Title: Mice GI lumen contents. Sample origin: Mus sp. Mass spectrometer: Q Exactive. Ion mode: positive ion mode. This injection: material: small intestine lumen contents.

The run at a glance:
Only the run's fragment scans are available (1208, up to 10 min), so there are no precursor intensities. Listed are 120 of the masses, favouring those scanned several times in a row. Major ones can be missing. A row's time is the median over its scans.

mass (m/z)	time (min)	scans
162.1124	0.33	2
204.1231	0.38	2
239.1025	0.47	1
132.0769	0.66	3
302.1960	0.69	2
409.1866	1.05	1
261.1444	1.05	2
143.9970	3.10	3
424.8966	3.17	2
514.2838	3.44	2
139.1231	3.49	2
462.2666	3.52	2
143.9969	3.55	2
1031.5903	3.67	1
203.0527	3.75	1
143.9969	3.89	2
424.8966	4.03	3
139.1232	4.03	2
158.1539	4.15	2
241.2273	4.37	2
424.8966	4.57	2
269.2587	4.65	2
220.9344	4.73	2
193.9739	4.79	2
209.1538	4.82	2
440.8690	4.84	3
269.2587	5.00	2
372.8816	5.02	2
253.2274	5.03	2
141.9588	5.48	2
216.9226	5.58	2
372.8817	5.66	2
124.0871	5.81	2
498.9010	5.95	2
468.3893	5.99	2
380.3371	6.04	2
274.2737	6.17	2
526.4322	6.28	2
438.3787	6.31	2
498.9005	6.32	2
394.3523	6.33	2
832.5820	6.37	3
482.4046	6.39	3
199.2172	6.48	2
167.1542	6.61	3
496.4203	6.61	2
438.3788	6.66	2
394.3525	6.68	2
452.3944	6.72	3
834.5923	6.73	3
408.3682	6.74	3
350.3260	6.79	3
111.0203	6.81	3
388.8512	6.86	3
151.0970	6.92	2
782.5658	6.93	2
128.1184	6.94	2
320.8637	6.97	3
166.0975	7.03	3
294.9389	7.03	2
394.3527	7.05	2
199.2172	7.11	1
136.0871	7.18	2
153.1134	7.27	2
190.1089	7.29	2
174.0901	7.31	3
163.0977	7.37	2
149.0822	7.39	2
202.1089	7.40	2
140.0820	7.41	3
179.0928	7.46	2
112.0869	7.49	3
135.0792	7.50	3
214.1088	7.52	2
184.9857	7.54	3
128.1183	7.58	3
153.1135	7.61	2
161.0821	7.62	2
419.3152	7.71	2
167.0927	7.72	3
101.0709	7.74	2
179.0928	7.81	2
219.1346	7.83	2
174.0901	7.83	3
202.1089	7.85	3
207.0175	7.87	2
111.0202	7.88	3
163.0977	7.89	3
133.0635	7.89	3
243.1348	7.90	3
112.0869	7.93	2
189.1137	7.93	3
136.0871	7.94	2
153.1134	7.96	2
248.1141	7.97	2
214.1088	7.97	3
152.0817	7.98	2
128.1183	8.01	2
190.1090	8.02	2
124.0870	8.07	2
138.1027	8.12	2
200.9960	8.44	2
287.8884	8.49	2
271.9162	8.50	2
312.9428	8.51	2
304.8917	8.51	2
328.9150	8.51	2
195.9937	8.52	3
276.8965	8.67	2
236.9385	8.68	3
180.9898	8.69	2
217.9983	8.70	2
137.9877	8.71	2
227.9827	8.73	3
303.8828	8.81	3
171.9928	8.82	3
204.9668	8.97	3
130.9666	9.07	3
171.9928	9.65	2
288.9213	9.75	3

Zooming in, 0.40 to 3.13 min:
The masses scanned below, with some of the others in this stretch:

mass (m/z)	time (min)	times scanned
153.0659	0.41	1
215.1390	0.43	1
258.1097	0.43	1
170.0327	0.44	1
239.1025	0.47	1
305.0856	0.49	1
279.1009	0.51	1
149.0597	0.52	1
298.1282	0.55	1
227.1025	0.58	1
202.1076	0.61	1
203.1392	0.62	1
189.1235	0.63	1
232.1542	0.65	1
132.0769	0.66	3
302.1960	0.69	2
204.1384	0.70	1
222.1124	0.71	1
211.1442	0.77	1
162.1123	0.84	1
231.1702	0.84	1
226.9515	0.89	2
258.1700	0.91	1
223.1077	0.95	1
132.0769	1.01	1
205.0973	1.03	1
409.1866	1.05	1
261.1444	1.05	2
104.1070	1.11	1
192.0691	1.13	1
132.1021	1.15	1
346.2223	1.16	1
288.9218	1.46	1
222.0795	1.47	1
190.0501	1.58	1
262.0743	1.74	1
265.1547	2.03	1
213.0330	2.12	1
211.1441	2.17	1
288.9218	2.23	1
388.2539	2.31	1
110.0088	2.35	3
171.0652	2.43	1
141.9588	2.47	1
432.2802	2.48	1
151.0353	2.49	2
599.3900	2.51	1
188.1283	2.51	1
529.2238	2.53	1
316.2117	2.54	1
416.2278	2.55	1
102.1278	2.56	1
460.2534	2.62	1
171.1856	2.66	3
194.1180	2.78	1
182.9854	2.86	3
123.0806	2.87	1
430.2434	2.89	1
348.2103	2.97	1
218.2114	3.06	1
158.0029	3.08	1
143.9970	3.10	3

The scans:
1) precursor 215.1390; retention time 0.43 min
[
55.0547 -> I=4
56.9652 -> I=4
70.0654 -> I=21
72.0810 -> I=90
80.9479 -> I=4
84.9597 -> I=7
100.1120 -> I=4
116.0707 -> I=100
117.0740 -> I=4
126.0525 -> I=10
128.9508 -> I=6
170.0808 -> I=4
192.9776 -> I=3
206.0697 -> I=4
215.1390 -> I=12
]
C10H18N2O3, seen as [M+H]+. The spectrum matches Valylproline, CC(C)C(N)C(=O)N1CCCC1C(=O)O (MSI level 2).
Peaks:
- 215.1390 precursor
- 170.0808 C8H12NO3+ (loss of C2H7N)
- 116.0707 C5H10NO2+ from *N1CCCC1C(=O)O
- 72.0810 C4H10N+ valine immonium
- 70.0654 C4H8N+ pyrrolinium (proline/pyrrolidine immonium)
- 55.0547 C4H7+ (loss of C6H12N2O3)

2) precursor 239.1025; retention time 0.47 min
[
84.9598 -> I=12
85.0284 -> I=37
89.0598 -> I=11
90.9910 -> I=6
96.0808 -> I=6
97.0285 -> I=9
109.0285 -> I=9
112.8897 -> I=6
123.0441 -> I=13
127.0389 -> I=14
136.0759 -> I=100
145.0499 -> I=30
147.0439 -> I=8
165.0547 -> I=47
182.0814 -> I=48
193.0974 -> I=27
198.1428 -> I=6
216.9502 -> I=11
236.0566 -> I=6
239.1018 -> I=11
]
Formula C11H14N2O4, ion [M+H]+. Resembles Gly-Tyr (NCC(O)=NC(Cc1ccc(O)cc1)C(=O)O) but not peak for peak; possibly an isomer.
Peaks:
- 239.1018 precursor
- 193.0974 C10H13N2O2+ (loss of CH2O2)
- 182.0814 C9H12NO3+ (loss of C2H3NO)
- 165.0547 C9H9O3+ (loss of C2H6N2O)
- 147.0439 C9H7O2+ (loss of C2H8N2O2)
- 136.0759 C8H10NO+ (loss of C3H5NO3)
- 123.0441 C7H7O2+ (loss of C4H8N2O2)

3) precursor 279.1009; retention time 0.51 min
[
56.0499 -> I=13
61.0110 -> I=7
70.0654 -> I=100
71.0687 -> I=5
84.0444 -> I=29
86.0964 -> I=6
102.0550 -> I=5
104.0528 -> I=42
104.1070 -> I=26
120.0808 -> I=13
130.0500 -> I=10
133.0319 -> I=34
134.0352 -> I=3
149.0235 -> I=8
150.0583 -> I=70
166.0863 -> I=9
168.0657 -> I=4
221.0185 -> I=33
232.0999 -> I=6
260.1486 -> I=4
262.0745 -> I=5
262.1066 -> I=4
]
Best structure, with high confidence: gamma-Glutamylmethionine, CSCCC(NC(=O)CCC(N)C(=O)O)C(=O)O (C10H18N2O5S, [M+H]+). (p = 0.91). Class: Carboxylic acids and derivatives.
Peaks:
- 262.0745 C10H16NO5S+ (loss of NH3)
- 166.0863 C9H12NO2+
- 150.0583 C5H12NO2S+ from *NC(CCSC)C(=O)O
- 149.0235 C8H5O3+
- 133.0319 C5H9O2S+ from *C(CCSC)C(=O)O
- 130.0500 C5H8NO3+ from *C(=O)CCC(N)C(=O)O
- 120.0808 C8H10N+
- 104.1070 C5H14NO+ (loss of C5H5NO4S)
- 104.0528 C4H10NS+ (loss of C6H9NO5)
- 102.0550 C4H8NO2+ from *CCC(N)C(=O)O
- 86.0964 C5H12N+ (loss of C5H7NO5S)
- 84.0444 C4H6NO+ (loss of C6H13NO4S)
- 70.0654 C4H8N+
- 61.0110 C2H5S+
- 56.0499 C3H6N+
Possible structures for C10H18N2O5S [M+H]+ (probability):
- 91% gamma-Glutamylmethionine, CSCCC(NC(=O)CCC(N)C(=O)O)C(=O)O
- 9% not listed

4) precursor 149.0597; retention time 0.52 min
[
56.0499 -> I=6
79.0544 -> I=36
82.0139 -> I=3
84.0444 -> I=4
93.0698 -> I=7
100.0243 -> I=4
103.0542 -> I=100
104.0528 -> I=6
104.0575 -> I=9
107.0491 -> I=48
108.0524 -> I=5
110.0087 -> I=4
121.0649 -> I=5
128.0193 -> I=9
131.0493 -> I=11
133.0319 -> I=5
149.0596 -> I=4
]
Likely formula C9H8O2 ([M+H]+, ion C9H9O2+). (p = 0.98).
Peaks:
- 149.0596 precursor
- 131.0493 C9H7O+ (loss of H2O)
- 121.0649 C8H9O+ (loss of CO)
- 107.0491 C7H7O+ (loss of C2H2O)
- 103.0542 C8H7+ (loss of CH2O2)
- 93.0698 C7H9+ (loss of C2O2)
- 79.0544 C6H7+ (loss of C3H2O2)

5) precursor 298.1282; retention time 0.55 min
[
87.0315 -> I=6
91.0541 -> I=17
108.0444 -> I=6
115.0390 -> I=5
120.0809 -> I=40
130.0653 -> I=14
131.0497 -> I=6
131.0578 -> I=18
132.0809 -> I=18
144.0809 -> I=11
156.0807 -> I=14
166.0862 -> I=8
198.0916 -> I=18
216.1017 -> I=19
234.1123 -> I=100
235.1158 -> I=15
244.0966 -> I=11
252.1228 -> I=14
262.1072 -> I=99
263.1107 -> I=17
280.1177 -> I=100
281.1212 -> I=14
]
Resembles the [M+H]+ spectrum of a known compound (O=CC(NC(Cc1ccccc1)C(=O)O)C(O)C(O)C(O)CO, m/z 328.1391); the precursor differs by -CH2O. Ion C14H20NO6+, neutral C14H19NO6. The link is tentative.
Peaks:
- 280.1177 C14H18NO5+ (loss of H2O)
- 262.1072 C14H16NO4+ (loss of 2 H2O)
- 252.1228 C13H18NO4+ (loss of CH2O2)
- 244.0966 C14H14NO3+ (loss of 3 H2O)
- 234.1123 C13H16NO3+ (loss of CH2O2 + H2O)
- 216.1017 C13H14NO2+
- 198.0916 C13H12NO+
- 166.0862 C9H12NO2+ (loss of C5H8O4)
- 156.0807 C11H10N+
- 144.0809 C10H10N+ (loss of C4H10O6)
- 132.0809 C9H10N+ (loss of C5H10O6)
- 131.0497 C9H7O+ (loss of C5H13NO5)
- 130.0653 C9H8N+ (loss of C5H12O6)
- 120.0809 C8H10N+ (loss of C6H10O6)
- 91.0541 C7H7+

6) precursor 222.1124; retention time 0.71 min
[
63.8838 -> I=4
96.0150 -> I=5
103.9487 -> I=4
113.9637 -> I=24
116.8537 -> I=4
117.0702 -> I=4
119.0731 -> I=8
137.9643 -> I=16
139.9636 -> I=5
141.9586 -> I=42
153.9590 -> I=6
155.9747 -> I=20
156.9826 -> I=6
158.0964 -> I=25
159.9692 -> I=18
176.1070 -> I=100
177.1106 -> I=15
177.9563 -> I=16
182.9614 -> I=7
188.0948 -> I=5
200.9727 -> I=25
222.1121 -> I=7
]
Likely formula C12H15NO3 ([M+H]+, ion C12H16NO3+). Much of the strong signal is not assigned to this ion.

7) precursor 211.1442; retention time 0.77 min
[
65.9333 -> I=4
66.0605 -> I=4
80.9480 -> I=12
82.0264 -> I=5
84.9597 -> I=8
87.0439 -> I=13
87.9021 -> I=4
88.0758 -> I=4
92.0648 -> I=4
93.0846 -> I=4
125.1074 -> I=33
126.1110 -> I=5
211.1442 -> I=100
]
Best ion formula, uncertain: C11H19N2O2+. (p = 0.82).
Peaks:
- 211.1442 precursor
- 125.1074 C7H13N2+ (loss of C4H6O2)
- 88.0758 C4H10NO+ (loss of C7H9NO)
- 87.0439 C4H7O2+ (loss of C7H12N2)

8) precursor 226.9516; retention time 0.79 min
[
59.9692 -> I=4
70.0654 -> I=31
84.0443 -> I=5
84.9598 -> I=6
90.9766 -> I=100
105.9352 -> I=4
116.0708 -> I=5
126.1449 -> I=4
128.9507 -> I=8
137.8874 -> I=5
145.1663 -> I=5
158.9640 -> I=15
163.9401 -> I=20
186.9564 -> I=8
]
Likely salt cluster ion. (p = 0.80)

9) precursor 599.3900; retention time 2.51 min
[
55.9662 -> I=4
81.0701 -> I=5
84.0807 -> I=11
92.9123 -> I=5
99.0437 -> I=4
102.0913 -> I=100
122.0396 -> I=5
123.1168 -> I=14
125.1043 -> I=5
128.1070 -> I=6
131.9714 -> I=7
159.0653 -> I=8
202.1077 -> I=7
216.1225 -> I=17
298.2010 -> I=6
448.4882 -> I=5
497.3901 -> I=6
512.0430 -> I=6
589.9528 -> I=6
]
Candidate ion formulas, none certain: C31H55N2O9+ 0.44. Small ions: 159.0653 C7H11O4+, 128.1070 C7H14NO+, 123.1168 C9H15+, 102.0913 C5H12NO+, 84.0807 C5H10N+, 81.0701 C6H9+.

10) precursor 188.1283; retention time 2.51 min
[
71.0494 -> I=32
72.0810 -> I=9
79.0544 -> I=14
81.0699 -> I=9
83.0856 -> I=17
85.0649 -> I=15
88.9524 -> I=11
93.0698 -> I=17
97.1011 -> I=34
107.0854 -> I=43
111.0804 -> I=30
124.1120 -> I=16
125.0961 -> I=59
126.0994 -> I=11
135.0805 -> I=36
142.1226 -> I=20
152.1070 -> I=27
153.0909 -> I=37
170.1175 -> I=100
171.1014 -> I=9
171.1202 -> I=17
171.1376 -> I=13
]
Tentatively 9-amino-9-oxononanoic acid, NC(=O)CCCCCCCC(=O)O (C9H17NO3, [M+H]+). (p = 0.50). Class: Fatty Acyls.
Peaks:
- 171.1014 C9H15O3+ (loss of NH3)
- 170.1175 C9H16NO2+ (loss of H2O)
- 153.0909 C9H13O2+ (loss of H2O + NH3)
- 152.1070 C9H14NO+ (loss of 2 H2O)
- 142.1226 C8H16NO+ (loss of CH2O2)
- 135.0805 C9H11O+ (loss of 2 H2O + NH3)
- 125.0961 C8H13O+ (loss of CH5NO2)
- 124.1120 C8H14N+ (loss of CH2O2 + H2O)
- 111.0804 C7H11O+ (loss of C2H7NO2)
- 107.0854 C8H11+
- 97.1011 C7H13+ (loss of C2H5NO3)
- 93.0698 C7H9+
- 85.0649 C5H9O+ (loss of C4H9NO2)
- 83.0856 C6H11+ (loss of C3H7NO3)
- 81.0699 C6H9+ (loss of C3H9NO3)
- 79.0544 C6H7+
- 72.0810 C4H10N+ (loss of C5H8O3)
- 71.0494 C4H7O+ (loss of C5H11NO2)
Possible structures for C9H17NO3 [M+H]+ (probability):
- 50% 9-amino-9-oxononanoic acid, NC(=O)CCCCCCCC(=O)O
- 7% 8-amino-7-oxononanoic acid, CC(N)C(=O)CCCCCC(=O)O
- 5% 8-amino-2-methyl-8-oxooctanoic acid, CC(CCCCCC(N)=O)C(=O)O
- 38% not listed

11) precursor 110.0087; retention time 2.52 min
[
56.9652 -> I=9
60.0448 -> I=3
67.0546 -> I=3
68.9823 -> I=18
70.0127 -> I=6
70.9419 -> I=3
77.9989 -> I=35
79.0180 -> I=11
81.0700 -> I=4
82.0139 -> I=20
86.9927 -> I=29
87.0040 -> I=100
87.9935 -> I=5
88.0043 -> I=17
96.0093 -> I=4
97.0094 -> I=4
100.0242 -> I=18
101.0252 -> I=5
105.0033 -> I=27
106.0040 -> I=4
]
Likely magnesium adduct ion: MgC3H4NO2+. (p = 0.94)

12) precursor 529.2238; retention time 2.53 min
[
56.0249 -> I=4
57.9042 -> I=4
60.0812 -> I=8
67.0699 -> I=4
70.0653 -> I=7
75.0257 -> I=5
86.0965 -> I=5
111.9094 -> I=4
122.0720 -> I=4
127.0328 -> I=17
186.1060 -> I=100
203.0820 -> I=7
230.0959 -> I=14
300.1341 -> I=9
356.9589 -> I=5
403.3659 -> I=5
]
Small ions: 86.0965 C5H12N+, 70.0653 C4H8N+, 60.0812 C3H10N+.

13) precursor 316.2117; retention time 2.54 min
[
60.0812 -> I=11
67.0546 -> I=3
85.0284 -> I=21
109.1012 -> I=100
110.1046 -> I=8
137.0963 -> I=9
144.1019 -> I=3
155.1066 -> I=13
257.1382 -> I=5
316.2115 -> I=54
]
A weak lead: CAR 9:1;O, C16H29NO5, [M+H]+. (p = 0.69).
Peaks:
- 316.2115 precursor
- 257.1382 C13H21O5+ (loss of C3H9N)
- 155.1066 C9H15O2+ (loss of C7H15NO3)
- 137.0963 C9H13O+ (loss of C7H17NO4)
- 109.1012 C8H13+
- 85.0284 C4H5O2+
- 60.0812 C3H10N+

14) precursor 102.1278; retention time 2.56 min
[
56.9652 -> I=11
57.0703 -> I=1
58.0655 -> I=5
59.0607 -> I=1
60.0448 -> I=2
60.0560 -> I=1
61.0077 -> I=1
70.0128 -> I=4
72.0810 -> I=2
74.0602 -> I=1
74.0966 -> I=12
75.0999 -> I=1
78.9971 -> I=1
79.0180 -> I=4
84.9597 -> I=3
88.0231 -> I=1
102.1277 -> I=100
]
Likely formula C6H15N ([M+H]+, ion C6H16N+).

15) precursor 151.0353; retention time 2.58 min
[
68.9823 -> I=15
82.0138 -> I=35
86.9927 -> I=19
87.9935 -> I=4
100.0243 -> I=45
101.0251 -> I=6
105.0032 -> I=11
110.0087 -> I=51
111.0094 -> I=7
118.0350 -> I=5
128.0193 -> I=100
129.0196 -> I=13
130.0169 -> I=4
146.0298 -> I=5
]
Likely magnesium adduct ion: MgC5H7N2O2+. (p = 0.79)

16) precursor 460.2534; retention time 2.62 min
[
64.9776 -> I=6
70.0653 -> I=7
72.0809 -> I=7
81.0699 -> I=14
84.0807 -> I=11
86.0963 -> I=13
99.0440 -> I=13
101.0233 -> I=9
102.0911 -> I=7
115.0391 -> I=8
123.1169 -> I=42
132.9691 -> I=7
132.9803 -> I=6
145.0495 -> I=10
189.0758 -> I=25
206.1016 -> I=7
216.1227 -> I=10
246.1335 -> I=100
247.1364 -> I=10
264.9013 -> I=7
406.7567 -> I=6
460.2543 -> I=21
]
Best ion formula, uncertain: C22H38NO9+. A better scan would help confirm this. (p = 0.73).
Peaks:
- 460.2543 precursor
- 246.1335 C11H20NO5+
- 216.1227 C10H18NO4+
- 206.1016 C8H16NO5+
- 189.0758 C8H13O5+
- 145.0495 C6H9O4+
- 123.1169 C9H15+
- 115.0391 C5H7O3+
- 102.0911 C5H12NO+
- 101.0233 C4H5O3+
- 99.0440 C5H7O2+
- 86.0963 C5H12N+
- 84.0807 C5H10N+
- 81.0699 C6H9+
- 72.0809 C4H10N+
- 70.0653 C4H8N+

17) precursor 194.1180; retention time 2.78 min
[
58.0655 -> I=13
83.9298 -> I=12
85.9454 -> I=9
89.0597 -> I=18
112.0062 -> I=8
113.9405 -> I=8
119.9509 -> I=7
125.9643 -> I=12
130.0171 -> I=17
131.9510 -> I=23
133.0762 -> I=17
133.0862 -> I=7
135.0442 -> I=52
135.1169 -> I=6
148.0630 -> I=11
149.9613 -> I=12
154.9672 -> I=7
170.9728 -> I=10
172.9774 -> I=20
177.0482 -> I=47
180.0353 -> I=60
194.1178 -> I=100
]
Ion formula C11H16NO2+; adduct and structure open. A better scan would help confirm this. Much of the strong signal is not assigned to this ion.

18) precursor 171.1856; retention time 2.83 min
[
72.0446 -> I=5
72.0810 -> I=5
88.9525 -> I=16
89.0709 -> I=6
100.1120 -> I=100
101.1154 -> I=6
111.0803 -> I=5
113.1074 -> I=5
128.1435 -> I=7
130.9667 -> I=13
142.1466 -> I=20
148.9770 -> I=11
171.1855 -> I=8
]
Likely formula C10H22N2 ([M+H]+, ion C10H23N2+). (p = 0.87).
Peaks:
- 171.1855 precursor
- 128.1435 C8H18N+ (loss of C2H5N)
- 113.1074 C6H13N2+ (loss of C4H10)
- 100.1120 C6H14N+ (loss of C4H9N)
- 72.0810 C4H10N+ (loss of C6H13N)
Possible structures for C10H22N2 [M+H]+ (probability):
- 17% N,N,N',N'-tetraethylethene-1,2-diamine, CCN(C=CN(CC)CC)CC
- 83% not listed

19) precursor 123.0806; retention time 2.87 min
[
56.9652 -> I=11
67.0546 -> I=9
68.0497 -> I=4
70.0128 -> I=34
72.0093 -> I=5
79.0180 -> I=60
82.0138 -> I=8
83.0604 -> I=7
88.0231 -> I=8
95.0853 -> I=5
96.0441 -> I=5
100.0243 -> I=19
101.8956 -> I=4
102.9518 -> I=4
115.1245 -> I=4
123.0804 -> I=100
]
Likely formula C8H10O ([M+H]+, ion C8H11O+).

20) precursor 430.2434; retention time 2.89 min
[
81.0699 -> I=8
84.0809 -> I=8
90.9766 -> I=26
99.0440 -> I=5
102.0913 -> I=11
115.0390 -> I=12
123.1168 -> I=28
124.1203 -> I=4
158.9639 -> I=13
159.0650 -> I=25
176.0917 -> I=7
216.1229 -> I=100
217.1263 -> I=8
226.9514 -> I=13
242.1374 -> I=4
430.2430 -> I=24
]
[M+H]+ of C21H35NO8, probably COC(=O)CCC(=O)OCCN1C(C)(C)CC(OC(=O)CCC(=O)OC)CC1(C)C. (p = 0.76). Class: Carboxylic acids and derivatives.
Peaks:
- 430.2430 precursor
- 216.1229 C10H18NO4+
- 176.0917 C7H14NO4+
- 159.0650 C7H11O4+ from *CCOC(=O)CCC(=O)OC
- 123.1168 C9H15+
- 115.0390 C5H7O3+ from *C(=O)CCC(=O)OC
- 102.0913 C5H12NO+
- 99.0440 C5H7O2+
- 84.0809 C5H10N+ tetrahydropyridinium (piperidine type)
- 81.0699 C6H9+
Possible structures for C21H35NO8 [M+H]+ (probability):
- 76% COC(=O)CCC(=O)OCCN1C(C)(C)CC(OC(=O)CCC(=O)OC)CC1(C)C
- 24% not listed

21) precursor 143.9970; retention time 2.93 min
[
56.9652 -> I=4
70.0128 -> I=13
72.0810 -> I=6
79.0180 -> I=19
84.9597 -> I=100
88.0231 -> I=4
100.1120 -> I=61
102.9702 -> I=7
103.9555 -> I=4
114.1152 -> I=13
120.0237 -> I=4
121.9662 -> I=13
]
Likely inorganic or metal-containing ion. A better scan would help confirm this. (p = 0.78)

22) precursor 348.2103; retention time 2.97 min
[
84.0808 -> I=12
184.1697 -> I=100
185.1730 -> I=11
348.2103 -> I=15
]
Candidate ion formulas, none certain: C19H30N3OS+ 0.76. Top candidate: [M+H]+ of C19H29N3OS. If C19H30N3OS+: peaks explained: 184.1697 C11H22NO+, 84.0808 C5H10N+.

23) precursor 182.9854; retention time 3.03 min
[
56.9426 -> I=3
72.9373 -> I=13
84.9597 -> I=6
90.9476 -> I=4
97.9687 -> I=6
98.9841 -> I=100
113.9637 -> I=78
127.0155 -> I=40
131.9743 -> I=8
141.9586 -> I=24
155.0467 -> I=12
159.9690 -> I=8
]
Likely inorganic or metal-containing ion. (p = 0.80)

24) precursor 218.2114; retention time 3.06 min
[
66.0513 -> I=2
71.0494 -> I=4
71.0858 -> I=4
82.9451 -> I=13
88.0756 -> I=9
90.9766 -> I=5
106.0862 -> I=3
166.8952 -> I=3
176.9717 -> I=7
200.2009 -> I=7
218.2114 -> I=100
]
Ion formula C12H28NO2+; adduct and structure open.

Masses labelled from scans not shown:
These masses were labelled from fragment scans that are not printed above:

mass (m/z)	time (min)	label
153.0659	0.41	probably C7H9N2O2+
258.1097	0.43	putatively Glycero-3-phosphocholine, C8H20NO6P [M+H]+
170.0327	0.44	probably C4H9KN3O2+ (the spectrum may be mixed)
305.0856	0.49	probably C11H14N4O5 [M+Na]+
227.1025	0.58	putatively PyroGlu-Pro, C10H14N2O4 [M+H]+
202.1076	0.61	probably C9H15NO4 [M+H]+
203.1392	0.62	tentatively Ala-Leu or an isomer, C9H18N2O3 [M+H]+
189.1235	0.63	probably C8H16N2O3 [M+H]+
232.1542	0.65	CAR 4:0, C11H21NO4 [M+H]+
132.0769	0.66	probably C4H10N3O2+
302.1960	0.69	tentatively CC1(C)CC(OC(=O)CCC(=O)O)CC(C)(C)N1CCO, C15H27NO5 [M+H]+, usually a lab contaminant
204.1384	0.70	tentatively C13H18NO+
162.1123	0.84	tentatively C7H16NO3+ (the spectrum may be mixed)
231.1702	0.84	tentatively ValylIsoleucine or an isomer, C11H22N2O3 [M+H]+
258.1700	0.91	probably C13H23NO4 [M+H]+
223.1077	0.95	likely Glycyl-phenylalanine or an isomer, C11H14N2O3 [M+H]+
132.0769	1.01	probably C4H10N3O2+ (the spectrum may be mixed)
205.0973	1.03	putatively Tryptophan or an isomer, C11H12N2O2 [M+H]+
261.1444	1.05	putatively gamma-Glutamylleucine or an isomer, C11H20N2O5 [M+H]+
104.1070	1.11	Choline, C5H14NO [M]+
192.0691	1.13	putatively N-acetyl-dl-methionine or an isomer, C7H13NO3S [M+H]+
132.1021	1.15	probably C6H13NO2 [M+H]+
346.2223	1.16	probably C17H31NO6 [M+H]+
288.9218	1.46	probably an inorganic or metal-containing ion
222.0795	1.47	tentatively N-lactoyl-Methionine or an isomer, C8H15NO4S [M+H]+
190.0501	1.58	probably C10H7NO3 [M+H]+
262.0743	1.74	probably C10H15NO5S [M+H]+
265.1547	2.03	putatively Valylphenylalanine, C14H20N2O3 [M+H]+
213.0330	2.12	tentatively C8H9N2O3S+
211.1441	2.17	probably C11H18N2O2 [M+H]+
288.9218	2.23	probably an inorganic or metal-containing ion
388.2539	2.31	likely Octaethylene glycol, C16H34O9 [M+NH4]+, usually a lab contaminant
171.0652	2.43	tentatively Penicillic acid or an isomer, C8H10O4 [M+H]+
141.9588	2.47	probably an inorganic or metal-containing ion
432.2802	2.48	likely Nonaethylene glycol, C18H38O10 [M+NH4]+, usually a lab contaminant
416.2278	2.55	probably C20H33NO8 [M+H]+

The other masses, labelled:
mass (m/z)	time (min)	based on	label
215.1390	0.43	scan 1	putatively Valylproline, C10H18N2O3 [M+H]+
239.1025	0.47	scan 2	tentatively Gly-Tyr or an isomer, C11H14N2O4 [M+H]+
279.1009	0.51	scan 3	gamma-Glutamylmethionine, C10H18N2O5S [M+H]+
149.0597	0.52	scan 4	probably C9H8O2 [M+H]+
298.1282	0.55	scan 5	probably C14H19NO6 [M+H]+
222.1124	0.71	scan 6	probably C12H15NO3 [M+H]+ (the spectrum may be mixed)
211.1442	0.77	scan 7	tentatively C11H19N2O2+
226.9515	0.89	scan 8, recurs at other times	probably a salt cluster ion (perhaps background, or a peak's tail)
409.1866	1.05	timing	probably [2M+H]+ of the molecule that gives 205.0973 (putatively Tryptophan or an isomer)
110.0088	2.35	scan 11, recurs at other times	probably a magnesium adduct ion (perhaps background, or a peak's tail)
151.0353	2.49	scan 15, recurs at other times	probably a magnesium adduct ion (perhaps background, or a peak's tail)
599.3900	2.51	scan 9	not assigned
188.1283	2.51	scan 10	tentatively 9-amino-9-oxononanoic acid, C9H17NO3 [M+H]+
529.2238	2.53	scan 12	not assigned
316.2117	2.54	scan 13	tentatively CAR 9:1;O, C16H29NO5 [M+H]+
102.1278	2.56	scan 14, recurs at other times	probably C6H15N [M+H]+ (perhaps background, or a peak's tail)
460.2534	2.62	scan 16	tentatively C22H38NO9+
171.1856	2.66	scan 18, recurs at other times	probably C10H22N2 [M+H]+ (perhaps background, or a peak's tail)
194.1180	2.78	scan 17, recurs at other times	probably C11H16NO2+ (the spectrum may be mixed) (perhaps background, or a peak's tail)
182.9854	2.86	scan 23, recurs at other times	probably an inorganic or metal-containing ion (perhaps background, or a peak's tail)
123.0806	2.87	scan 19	probably C8H10O [M+H]+
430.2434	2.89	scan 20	likely COC(=O)CCC(=O)OCCN1C(C)(C)CC(OC(=O)CCC(=O)OC)CC1(C)C, C21H35NO8 [M+H]+, usually a lab contaminant
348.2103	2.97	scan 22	not assigned
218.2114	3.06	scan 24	probably C12H28NO2+
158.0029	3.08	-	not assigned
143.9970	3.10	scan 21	probably an inorganic or metal-containing ion

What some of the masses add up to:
- At 1.03 min, 2 masses probably come from one molecule, putatively Tryptophan or an isomer (C11H12N2O2): 205.0973 [M+H]+ and 409.1866 [2M+H]+.